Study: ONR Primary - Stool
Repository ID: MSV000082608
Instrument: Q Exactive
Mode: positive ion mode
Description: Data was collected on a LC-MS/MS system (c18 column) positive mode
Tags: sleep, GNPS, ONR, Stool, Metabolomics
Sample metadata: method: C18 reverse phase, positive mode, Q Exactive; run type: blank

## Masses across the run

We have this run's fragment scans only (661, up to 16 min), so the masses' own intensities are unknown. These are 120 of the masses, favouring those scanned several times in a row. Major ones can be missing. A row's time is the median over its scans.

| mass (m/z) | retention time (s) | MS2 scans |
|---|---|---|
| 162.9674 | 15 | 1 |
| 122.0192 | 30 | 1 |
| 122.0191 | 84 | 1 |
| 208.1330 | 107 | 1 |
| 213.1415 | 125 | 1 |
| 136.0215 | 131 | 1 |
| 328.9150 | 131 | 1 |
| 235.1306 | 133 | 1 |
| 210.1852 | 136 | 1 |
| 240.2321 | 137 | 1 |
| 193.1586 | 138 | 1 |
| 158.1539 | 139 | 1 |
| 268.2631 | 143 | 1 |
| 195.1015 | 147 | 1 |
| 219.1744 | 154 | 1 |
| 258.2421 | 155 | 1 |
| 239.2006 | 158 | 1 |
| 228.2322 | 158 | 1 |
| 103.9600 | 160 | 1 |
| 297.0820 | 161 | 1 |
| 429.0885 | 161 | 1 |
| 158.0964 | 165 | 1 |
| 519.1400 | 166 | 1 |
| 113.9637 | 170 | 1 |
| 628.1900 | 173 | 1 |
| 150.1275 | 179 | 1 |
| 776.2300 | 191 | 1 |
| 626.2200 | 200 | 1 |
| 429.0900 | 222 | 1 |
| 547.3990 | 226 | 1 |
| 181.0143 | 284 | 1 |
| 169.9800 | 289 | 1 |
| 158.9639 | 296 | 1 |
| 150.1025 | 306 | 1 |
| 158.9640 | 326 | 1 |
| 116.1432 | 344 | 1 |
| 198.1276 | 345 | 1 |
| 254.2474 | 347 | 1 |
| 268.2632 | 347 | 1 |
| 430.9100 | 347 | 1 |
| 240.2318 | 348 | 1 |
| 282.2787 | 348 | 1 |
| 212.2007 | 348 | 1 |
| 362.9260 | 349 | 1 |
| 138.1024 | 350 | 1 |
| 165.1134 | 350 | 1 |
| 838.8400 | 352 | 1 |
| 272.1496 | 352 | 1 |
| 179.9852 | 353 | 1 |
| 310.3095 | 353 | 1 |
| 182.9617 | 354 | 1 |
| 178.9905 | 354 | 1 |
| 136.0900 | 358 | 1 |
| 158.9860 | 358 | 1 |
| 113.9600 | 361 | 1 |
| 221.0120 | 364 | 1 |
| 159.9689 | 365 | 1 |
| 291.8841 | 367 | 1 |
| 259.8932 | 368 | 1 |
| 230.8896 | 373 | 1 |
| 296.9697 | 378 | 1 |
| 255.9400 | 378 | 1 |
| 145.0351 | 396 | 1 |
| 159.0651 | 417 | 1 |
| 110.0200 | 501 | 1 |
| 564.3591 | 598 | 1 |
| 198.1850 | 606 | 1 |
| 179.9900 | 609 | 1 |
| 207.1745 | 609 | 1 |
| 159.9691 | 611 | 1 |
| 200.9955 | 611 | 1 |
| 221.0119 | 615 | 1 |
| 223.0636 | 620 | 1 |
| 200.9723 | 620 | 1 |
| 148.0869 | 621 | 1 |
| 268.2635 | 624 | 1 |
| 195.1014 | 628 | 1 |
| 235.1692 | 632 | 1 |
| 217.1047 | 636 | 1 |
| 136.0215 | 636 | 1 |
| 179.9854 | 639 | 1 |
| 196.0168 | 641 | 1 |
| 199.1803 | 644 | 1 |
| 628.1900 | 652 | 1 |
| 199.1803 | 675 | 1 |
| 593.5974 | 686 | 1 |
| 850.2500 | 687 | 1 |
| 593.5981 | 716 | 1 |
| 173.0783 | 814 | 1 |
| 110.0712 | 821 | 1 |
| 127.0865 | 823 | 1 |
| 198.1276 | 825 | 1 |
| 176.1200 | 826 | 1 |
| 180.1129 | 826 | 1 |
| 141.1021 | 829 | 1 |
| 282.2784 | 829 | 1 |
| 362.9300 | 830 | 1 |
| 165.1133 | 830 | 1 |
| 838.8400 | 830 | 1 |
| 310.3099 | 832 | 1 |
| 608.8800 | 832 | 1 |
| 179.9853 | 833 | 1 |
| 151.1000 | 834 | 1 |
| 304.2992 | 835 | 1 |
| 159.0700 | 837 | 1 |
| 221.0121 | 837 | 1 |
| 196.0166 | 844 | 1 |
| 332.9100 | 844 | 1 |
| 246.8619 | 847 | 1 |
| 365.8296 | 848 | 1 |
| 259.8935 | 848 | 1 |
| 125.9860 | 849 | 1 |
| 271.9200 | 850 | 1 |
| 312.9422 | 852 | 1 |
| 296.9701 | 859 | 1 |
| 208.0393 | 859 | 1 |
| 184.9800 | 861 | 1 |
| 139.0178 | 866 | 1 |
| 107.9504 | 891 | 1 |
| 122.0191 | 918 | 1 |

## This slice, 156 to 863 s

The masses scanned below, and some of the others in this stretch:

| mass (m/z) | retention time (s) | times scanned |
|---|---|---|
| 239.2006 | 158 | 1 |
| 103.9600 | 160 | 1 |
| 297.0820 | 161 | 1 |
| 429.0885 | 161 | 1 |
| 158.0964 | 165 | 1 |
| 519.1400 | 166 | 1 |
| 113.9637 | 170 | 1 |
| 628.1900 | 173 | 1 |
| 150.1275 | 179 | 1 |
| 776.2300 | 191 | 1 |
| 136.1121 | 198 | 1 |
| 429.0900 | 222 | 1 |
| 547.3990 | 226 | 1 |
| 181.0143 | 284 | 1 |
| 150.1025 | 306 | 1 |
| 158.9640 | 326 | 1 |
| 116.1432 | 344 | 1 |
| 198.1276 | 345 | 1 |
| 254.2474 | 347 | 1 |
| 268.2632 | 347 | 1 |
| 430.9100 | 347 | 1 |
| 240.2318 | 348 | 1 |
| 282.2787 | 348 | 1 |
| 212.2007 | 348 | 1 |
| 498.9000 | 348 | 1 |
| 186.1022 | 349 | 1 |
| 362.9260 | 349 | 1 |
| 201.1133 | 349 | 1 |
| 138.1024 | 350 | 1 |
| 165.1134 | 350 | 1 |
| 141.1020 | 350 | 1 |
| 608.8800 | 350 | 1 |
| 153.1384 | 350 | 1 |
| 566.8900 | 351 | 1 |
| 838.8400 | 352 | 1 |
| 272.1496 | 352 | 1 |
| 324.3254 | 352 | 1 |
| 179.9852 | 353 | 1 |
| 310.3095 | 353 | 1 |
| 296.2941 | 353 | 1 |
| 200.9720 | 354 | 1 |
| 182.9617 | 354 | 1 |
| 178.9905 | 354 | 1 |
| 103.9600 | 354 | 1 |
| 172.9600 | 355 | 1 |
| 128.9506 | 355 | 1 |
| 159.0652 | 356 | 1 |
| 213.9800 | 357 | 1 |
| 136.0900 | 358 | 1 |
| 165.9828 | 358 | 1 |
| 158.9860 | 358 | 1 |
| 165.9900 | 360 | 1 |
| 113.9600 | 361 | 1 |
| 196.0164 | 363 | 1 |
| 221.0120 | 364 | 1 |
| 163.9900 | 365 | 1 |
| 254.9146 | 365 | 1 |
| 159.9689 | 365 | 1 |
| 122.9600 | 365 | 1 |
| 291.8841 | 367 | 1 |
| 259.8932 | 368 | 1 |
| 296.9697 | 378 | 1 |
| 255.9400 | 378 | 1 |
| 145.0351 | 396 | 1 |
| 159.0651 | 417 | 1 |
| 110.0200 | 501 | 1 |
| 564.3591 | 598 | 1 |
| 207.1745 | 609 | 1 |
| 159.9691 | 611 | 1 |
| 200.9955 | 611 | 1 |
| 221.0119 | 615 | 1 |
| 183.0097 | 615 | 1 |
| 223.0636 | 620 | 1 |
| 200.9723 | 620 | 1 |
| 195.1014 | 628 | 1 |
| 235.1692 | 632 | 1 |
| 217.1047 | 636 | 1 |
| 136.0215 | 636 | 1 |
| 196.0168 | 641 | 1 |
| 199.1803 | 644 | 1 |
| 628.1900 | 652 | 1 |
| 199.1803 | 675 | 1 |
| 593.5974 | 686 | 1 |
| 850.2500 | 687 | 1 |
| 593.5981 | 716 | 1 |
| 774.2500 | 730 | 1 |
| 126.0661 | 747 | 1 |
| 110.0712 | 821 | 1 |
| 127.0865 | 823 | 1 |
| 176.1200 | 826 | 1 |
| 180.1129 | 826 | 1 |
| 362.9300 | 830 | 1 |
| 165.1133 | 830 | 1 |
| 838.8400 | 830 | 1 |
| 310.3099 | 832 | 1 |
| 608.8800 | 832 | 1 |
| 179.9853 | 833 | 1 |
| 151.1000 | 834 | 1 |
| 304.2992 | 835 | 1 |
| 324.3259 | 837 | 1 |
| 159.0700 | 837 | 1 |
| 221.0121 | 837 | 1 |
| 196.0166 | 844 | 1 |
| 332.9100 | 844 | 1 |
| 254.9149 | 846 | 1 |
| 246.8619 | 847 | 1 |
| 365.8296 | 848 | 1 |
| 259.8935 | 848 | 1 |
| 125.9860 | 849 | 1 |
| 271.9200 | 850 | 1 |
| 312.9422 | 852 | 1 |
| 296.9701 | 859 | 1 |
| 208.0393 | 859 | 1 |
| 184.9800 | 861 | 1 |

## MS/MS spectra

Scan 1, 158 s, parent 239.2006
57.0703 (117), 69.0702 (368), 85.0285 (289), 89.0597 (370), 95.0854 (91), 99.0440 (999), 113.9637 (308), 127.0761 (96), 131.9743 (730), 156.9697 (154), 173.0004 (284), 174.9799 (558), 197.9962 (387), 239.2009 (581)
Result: The ion is C15H27O2+.

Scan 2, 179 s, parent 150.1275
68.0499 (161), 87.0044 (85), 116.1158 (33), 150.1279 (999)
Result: The ion is C10H16N+.
Assigned peaks: 150.1279 C10H16N+ precursor; 68.0499 C4H6N+ (loss of C6H10)

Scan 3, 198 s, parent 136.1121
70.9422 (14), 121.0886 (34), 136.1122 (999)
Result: The ion is C9H14N+. A better scan would help confirm this.
Assigned peaks: 136.1122 C9H14N+ precursor; 121.0886 C8H11N+•

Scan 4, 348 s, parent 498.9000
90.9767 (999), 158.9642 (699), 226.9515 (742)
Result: Reads as salt cluster ion.

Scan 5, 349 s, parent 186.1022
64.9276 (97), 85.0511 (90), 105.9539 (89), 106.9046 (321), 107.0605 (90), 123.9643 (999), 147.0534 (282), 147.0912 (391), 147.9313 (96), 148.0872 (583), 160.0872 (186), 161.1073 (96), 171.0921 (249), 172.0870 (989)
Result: No annotation.

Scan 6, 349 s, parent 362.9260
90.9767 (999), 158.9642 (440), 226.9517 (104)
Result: Reads as salt cluster ion.

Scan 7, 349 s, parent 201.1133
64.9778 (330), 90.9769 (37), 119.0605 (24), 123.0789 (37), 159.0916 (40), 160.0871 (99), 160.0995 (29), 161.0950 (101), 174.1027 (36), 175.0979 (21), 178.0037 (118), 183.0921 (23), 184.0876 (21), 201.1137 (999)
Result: Best ion formula, uncertain: C11H13N4+. A better scan would help confirm this.

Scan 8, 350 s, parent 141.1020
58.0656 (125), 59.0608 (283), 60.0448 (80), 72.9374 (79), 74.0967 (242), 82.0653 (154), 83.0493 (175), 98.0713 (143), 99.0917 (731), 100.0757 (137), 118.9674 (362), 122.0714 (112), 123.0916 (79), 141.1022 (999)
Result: Ion C7H13N2O+, likely [M+H]+ of C7H12N2O; structure open.
Assigned peaks: 141.1022 C7H13N2O+ precursor; 123.0916 C7H11N2+ (loss of H2O); 100.0757 C5H10NO+ (loss of C2H3N); 99.0917 C5H11N2+ (loss of C2H2O); 83.0493 C5H7O+ (loss of C2H6N2); 82.0653 C5H8N+ (loss of C2H5NO); 74.0967 C4H12N+ (loss of C3HNO); 60.0448 C2H6NO+ (loss of C5H7N); 59.0608 C2H7N2+ (loss of C5H6O); 58.0656 C3H8N+ (loss of C4H5NO)

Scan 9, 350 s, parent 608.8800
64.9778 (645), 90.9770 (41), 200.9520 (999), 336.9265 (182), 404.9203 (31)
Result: Reads as inorganic or metal-containing ion.

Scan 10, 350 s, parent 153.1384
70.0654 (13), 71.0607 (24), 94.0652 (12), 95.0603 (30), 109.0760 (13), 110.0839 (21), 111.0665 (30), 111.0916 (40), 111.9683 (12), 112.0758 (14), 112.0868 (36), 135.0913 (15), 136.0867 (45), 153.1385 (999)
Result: Best ion formula, uncertain: C9H17N2+.

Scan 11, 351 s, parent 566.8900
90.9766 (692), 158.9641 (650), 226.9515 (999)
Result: Reads as salt cluster ion.

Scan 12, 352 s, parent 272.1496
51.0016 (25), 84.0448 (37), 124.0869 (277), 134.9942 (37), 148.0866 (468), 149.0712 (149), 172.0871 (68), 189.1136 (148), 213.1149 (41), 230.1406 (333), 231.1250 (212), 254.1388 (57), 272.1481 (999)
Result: Mass differences fit H2O to 254.1388.

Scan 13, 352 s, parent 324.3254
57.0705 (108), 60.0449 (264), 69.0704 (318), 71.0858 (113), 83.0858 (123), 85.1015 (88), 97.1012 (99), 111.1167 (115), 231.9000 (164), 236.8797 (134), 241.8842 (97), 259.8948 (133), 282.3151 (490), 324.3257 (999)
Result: The ion is C21H42NO+.
Assigned peaks: 324.3257 C21H42NO+ precursor; 282.3151 C19H40N+ (loss of C2H2O); 111.1167 C8H15+; 97.1012 C7H13+; 85.1015 C6H13+; 83.0858 C6H11+; 71.0858 C5H11+; 69.0704 C5H9+; 60.0449 C2H6NO+; 57.0705 C4H9+

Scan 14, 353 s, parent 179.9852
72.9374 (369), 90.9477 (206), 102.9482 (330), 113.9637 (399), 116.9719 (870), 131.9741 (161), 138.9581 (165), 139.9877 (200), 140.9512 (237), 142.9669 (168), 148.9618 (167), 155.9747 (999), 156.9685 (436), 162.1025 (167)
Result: Reads as inorganic or metal-containing ion.

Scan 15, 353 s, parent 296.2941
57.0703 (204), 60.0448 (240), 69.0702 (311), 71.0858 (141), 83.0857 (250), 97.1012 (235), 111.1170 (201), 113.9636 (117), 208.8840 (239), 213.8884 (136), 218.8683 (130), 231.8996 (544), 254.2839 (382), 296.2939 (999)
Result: The ion is C19H38NO+. A better scan would help confirm this.
Assigned peaks: 296.2939 C19H38NO+ precursor; 254.2839 C17H36N+ (loss of C2H2O); 111.1170 C8H15+ (loss of C11H23NO); 97.1012 C7H13+ (loss of C12H25NO); 83.0857 C6H11+; 71.0858 C5H11+; 69.0702 C5H9+; 60.0448 C2H6NO+; 57.0703 C4H9+

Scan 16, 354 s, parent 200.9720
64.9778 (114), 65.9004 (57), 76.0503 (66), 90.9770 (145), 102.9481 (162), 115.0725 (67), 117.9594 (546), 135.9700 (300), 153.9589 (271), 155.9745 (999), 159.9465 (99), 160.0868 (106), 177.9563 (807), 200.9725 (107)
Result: Reads as inorganic or metal-containing ion.

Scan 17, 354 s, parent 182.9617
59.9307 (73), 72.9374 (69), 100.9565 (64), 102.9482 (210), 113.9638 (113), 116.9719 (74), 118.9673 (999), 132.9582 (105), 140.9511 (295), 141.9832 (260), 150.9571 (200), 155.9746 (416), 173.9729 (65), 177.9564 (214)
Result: Reads as inorganic or metal-containing ion.

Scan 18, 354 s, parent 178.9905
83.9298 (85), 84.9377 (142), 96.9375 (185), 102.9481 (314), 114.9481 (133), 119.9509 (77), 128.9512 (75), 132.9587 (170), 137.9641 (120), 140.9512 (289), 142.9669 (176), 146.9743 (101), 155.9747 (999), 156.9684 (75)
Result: Reads as inorganic or metal-containing ion.

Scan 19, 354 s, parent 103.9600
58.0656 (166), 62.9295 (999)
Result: Reads as inorganic or metal-containing ion. A better scan would help confirm this.

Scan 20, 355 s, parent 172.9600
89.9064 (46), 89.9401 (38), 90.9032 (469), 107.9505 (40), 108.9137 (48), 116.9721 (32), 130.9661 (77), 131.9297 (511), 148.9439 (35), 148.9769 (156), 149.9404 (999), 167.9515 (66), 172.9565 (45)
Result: Reads as inorganic or metal-containing ion.

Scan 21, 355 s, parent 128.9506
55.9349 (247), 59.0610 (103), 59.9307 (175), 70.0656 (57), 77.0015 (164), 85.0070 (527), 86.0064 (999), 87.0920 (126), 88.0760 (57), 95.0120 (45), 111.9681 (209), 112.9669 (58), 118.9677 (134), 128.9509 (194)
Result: Reads as inorganic or metal-containing ion. A better scan would help confirm this.

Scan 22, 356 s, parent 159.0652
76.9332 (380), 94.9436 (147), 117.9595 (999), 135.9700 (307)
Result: Reads as inorganic or metal-containing ion.

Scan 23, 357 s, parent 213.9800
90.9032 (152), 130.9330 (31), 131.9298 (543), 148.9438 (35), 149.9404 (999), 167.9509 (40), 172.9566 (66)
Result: Reads as inorganic or metal-containing ion.

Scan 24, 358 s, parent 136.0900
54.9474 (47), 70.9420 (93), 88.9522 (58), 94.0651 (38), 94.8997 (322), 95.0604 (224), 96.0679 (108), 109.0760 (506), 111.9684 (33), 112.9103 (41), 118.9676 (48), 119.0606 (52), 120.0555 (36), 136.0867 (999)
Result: Not annotated.

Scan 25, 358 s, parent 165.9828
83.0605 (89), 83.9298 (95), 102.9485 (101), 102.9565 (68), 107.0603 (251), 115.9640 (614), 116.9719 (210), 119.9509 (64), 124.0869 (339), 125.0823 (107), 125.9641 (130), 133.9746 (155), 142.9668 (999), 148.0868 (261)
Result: Reads as inorganic or metal-containing ion.

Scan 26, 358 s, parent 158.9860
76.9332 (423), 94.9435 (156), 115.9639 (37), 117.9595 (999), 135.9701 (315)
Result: Reads as inorganic or metal-containing ion.

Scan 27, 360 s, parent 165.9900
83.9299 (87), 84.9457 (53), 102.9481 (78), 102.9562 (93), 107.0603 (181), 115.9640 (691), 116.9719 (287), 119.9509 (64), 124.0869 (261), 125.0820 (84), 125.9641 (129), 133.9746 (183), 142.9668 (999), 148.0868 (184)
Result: Reads as inorganic or metal-containing ion.

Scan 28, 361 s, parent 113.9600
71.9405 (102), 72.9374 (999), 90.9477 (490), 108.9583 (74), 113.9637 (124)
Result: Reads as inorganic or metal-containing ion.

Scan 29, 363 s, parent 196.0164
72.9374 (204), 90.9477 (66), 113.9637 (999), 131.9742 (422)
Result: Reads as inorganic or metal-containing ion.

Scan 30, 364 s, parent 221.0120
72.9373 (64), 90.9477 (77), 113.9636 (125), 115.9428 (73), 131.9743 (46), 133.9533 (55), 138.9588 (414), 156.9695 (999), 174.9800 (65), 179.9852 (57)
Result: Reads as inorganic or metal-containing ion.

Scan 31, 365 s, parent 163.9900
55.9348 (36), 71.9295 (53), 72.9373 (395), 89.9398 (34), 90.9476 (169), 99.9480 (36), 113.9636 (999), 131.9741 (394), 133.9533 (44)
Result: Reads as inorganic or metal-containing ion.

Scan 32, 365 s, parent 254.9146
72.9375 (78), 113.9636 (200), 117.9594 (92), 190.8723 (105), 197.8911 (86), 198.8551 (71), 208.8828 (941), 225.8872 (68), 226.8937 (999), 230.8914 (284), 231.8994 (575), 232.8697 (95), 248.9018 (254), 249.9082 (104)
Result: Reads as inorganic or metal-containing ion.

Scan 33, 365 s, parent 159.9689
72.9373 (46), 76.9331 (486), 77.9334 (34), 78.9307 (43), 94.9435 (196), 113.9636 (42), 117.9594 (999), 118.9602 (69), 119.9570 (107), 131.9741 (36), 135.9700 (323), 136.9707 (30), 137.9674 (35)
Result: Reads as inorganic or metal-containing ion.

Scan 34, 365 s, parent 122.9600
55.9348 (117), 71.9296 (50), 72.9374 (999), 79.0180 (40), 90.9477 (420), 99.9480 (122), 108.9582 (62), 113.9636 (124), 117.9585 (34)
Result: Reads as inorganic or metal-containing ion.

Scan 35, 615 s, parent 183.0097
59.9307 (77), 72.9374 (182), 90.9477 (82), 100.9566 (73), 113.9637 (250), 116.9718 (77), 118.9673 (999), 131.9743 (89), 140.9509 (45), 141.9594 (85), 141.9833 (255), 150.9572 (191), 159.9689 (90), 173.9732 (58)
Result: Reads as inorganic or metal-containing ion.

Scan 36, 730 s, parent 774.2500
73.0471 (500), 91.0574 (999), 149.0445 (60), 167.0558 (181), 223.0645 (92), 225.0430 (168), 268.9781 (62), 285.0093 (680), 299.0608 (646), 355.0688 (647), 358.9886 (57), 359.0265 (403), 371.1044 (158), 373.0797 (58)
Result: Reads as siloxane background ion.

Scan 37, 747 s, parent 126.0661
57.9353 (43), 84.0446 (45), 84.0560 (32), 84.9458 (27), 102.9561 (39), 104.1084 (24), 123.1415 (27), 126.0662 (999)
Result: Tentatively 2-amino-4-hydroxy-6-methylpyrimidine, Cc1cc(O)nc(N)n1 (C5H7N3O, [M+H]+).

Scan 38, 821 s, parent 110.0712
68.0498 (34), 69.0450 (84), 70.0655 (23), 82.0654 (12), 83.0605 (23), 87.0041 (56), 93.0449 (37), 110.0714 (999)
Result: The ion is C5H8N3+.
Assigned peaks: 110.0714 C5H8N3+ precursor; 93.0449 C5H5N2+ (loss of NH3); 83.0605 C4H7N2+ (loss of HCN); 70.0655 C4H8N+ (loss of CN2); 69.0450 C3H5N2+ (loss of C2H3N); 68.0498 C4H6N+ (loss of CH2N2)

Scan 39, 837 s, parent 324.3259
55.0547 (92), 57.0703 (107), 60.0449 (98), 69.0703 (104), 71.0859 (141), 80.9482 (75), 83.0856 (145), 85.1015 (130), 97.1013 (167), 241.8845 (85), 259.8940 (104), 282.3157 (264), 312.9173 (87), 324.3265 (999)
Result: The ion is C21H42NO+.
Assigned peaks: 324.3265 C21H42NO+ precursor; 282.3157 C19H40N+ (loss of C2H2O); 97.1013 C7H13+; 85.1015 C6H13+; 83.0856 C6H11+; 71.0859 C5H11+; 69.0703 C5H9+; 60.0449 C2H6NO+; 57.0703 C4H9+; 55.0547 C4H7+

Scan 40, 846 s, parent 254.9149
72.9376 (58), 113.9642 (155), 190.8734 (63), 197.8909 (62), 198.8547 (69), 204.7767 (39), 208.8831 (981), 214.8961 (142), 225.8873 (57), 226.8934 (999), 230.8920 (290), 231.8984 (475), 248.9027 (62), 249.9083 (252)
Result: Reads as inorganic or metal-containing ion.

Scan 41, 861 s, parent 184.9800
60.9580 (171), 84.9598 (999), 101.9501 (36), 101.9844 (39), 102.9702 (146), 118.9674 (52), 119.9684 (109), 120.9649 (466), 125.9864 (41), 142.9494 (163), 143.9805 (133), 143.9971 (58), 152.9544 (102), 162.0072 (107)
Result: Mass differences fit CH4O to 152.9544, CH2O2 + H2O to 120.9649.

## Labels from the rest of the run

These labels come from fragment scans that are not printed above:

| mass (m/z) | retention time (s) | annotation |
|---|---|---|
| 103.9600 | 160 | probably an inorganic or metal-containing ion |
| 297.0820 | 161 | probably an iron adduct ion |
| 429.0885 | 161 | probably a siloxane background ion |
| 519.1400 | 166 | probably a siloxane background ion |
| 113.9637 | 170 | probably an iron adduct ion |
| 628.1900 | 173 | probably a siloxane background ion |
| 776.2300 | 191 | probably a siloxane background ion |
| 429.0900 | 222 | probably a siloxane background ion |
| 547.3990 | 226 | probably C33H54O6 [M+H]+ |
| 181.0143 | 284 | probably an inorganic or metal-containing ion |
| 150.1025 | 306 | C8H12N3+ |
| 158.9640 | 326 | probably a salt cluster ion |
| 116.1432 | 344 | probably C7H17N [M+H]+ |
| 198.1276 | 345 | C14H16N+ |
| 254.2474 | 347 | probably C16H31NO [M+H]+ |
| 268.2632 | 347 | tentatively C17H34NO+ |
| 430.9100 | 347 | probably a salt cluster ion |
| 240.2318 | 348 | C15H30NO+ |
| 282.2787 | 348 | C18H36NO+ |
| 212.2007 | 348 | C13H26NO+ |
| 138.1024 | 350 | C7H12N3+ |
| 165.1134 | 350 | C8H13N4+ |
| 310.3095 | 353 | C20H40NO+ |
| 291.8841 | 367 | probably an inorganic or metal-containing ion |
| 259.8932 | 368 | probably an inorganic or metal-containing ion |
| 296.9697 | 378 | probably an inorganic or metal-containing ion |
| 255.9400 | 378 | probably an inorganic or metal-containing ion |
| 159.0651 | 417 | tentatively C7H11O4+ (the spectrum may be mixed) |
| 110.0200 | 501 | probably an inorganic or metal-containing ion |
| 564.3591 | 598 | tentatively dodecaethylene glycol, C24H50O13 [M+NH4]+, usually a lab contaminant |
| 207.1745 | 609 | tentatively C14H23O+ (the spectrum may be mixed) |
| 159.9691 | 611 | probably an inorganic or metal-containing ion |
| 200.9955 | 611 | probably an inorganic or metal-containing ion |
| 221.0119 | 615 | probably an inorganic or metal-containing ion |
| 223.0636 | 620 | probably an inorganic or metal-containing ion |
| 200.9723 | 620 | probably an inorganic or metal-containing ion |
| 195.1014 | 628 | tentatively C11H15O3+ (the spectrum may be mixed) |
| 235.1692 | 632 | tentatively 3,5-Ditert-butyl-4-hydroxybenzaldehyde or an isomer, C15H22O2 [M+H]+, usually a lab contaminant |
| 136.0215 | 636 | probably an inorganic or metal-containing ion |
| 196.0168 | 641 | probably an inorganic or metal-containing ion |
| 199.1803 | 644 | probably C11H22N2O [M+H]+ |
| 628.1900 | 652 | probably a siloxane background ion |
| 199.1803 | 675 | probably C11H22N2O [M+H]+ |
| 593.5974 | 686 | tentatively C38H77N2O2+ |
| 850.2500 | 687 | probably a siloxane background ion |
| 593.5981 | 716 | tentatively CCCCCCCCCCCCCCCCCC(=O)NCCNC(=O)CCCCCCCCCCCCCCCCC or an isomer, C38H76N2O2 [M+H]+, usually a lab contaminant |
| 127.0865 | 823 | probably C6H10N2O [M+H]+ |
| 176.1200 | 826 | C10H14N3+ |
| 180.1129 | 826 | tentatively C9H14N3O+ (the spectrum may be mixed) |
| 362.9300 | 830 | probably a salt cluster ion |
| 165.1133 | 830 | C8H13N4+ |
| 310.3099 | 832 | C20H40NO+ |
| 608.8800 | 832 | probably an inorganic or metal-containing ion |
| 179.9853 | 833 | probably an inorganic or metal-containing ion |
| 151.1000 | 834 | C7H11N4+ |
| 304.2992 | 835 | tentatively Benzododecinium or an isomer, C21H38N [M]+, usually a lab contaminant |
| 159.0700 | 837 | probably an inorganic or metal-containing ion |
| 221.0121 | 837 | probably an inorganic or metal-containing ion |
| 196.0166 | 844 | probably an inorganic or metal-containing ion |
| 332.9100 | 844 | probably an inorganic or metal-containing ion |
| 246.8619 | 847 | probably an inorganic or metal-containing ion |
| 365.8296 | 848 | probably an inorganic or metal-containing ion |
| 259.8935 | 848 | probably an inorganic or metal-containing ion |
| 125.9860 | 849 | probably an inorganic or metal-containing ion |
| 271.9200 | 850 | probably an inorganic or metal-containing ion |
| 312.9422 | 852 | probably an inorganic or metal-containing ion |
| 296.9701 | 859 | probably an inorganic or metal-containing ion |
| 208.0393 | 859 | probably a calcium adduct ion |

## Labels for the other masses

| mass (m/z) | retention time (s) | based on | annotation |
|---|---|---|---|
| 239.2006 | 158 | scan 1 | probably C15H27O2+ |
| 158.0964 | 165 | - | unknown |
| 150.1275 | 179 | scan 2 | C10H16N+ |
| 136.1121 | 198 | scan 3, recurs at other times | probably C9H14N+ (perhaps background, or a peak's tail) |
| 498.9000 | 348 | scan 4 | probably a salt cluster ion |
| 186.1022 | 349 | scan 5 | unknown |
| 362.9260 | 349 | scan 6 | probably a salt cluster ion |
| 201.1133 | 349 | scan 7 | tentatively C11H13N4+ |
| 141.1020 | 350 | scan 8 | probably C7H12N2O [M+H]+ |
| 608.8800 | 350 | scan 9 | probably an inorganic or metal-containing ion |
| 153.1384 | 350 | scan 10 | tentatively C9H17N2+ |
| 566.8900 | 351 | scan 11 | probably a salt cluster ion |
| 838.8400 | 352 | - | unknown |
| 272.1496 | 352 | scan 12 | unknown |
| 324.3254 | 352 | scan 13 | C21H42NO+ |
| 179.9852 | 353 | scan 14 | probably an inorganic or metal-containing ion |
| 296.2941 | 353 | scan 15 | probably C19H38NO+ |
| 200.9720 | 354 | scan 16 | probably an inorganic or metal-containing ion |
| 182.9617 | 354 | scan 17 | probably an inorganic or metal-containing ion |
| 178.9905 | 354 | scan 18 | probably an inorganic or metal-containing ion |
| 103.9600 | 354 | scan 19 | probably an inorganic or metal-containing ion |
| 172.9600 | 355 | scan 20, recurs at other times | probably an inorganic or metal-containing ion (perhaps background, or a peak's tail) |
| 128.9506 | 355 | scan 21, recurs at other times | probably an inorganic or metal-containing ion (perhaps background, or a peak's tail) |
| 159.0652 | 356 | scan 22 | probably an inorganic or metal-containing ion |
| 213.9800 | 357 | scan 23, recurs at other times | probably an inorganic or metal-containing ion (perhaps background, or a peak's tail) |
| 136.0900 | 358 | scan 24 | unknown |
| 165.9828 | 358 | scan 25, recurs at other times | probably an inorganic or metal-containing ion (perhaps background, or a peak's tail) |
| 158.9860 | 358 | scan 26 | probably an inorganic or metal-containing ion |
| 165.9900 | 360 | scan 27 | probably an inorganic or metal-containing ion |
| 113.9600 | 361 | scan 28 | probably an inorganic or metal-containing ion |
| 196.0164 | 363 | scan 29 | probably an inorganic or metal-containing ion |
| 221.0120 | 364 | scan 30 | probably an inorganic or metal-containing ion |
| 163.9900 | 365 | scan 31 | probably an inorganic or metal-containing ion |
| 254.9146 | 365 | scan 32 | probably an inorganic or metal-containing ion |
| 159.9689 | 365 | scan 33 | probably an inorganic or metal-containing ion |
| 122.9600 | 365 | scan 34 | probably an inorganic or metal-containing ion |
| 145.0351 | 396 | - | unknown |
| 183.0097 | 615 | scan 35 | probably an inorganic or metal-containing ion |
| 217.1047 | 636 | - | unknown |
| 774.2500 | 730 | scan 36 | probably a siloxane background ion |
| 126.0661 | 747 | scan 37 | tentatively 2-amino-4-hydroxy-6-methylpyrimidine, C5H7N3O [M+H]+ |
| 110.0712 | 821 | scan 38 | C5H8N3+ |
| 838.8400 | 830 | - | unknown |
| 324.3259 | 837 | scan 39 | C21H42NO+ |
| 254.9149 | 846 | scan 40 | probably an inorganic or metal-containing ion |
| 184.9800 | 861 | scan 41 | unknown |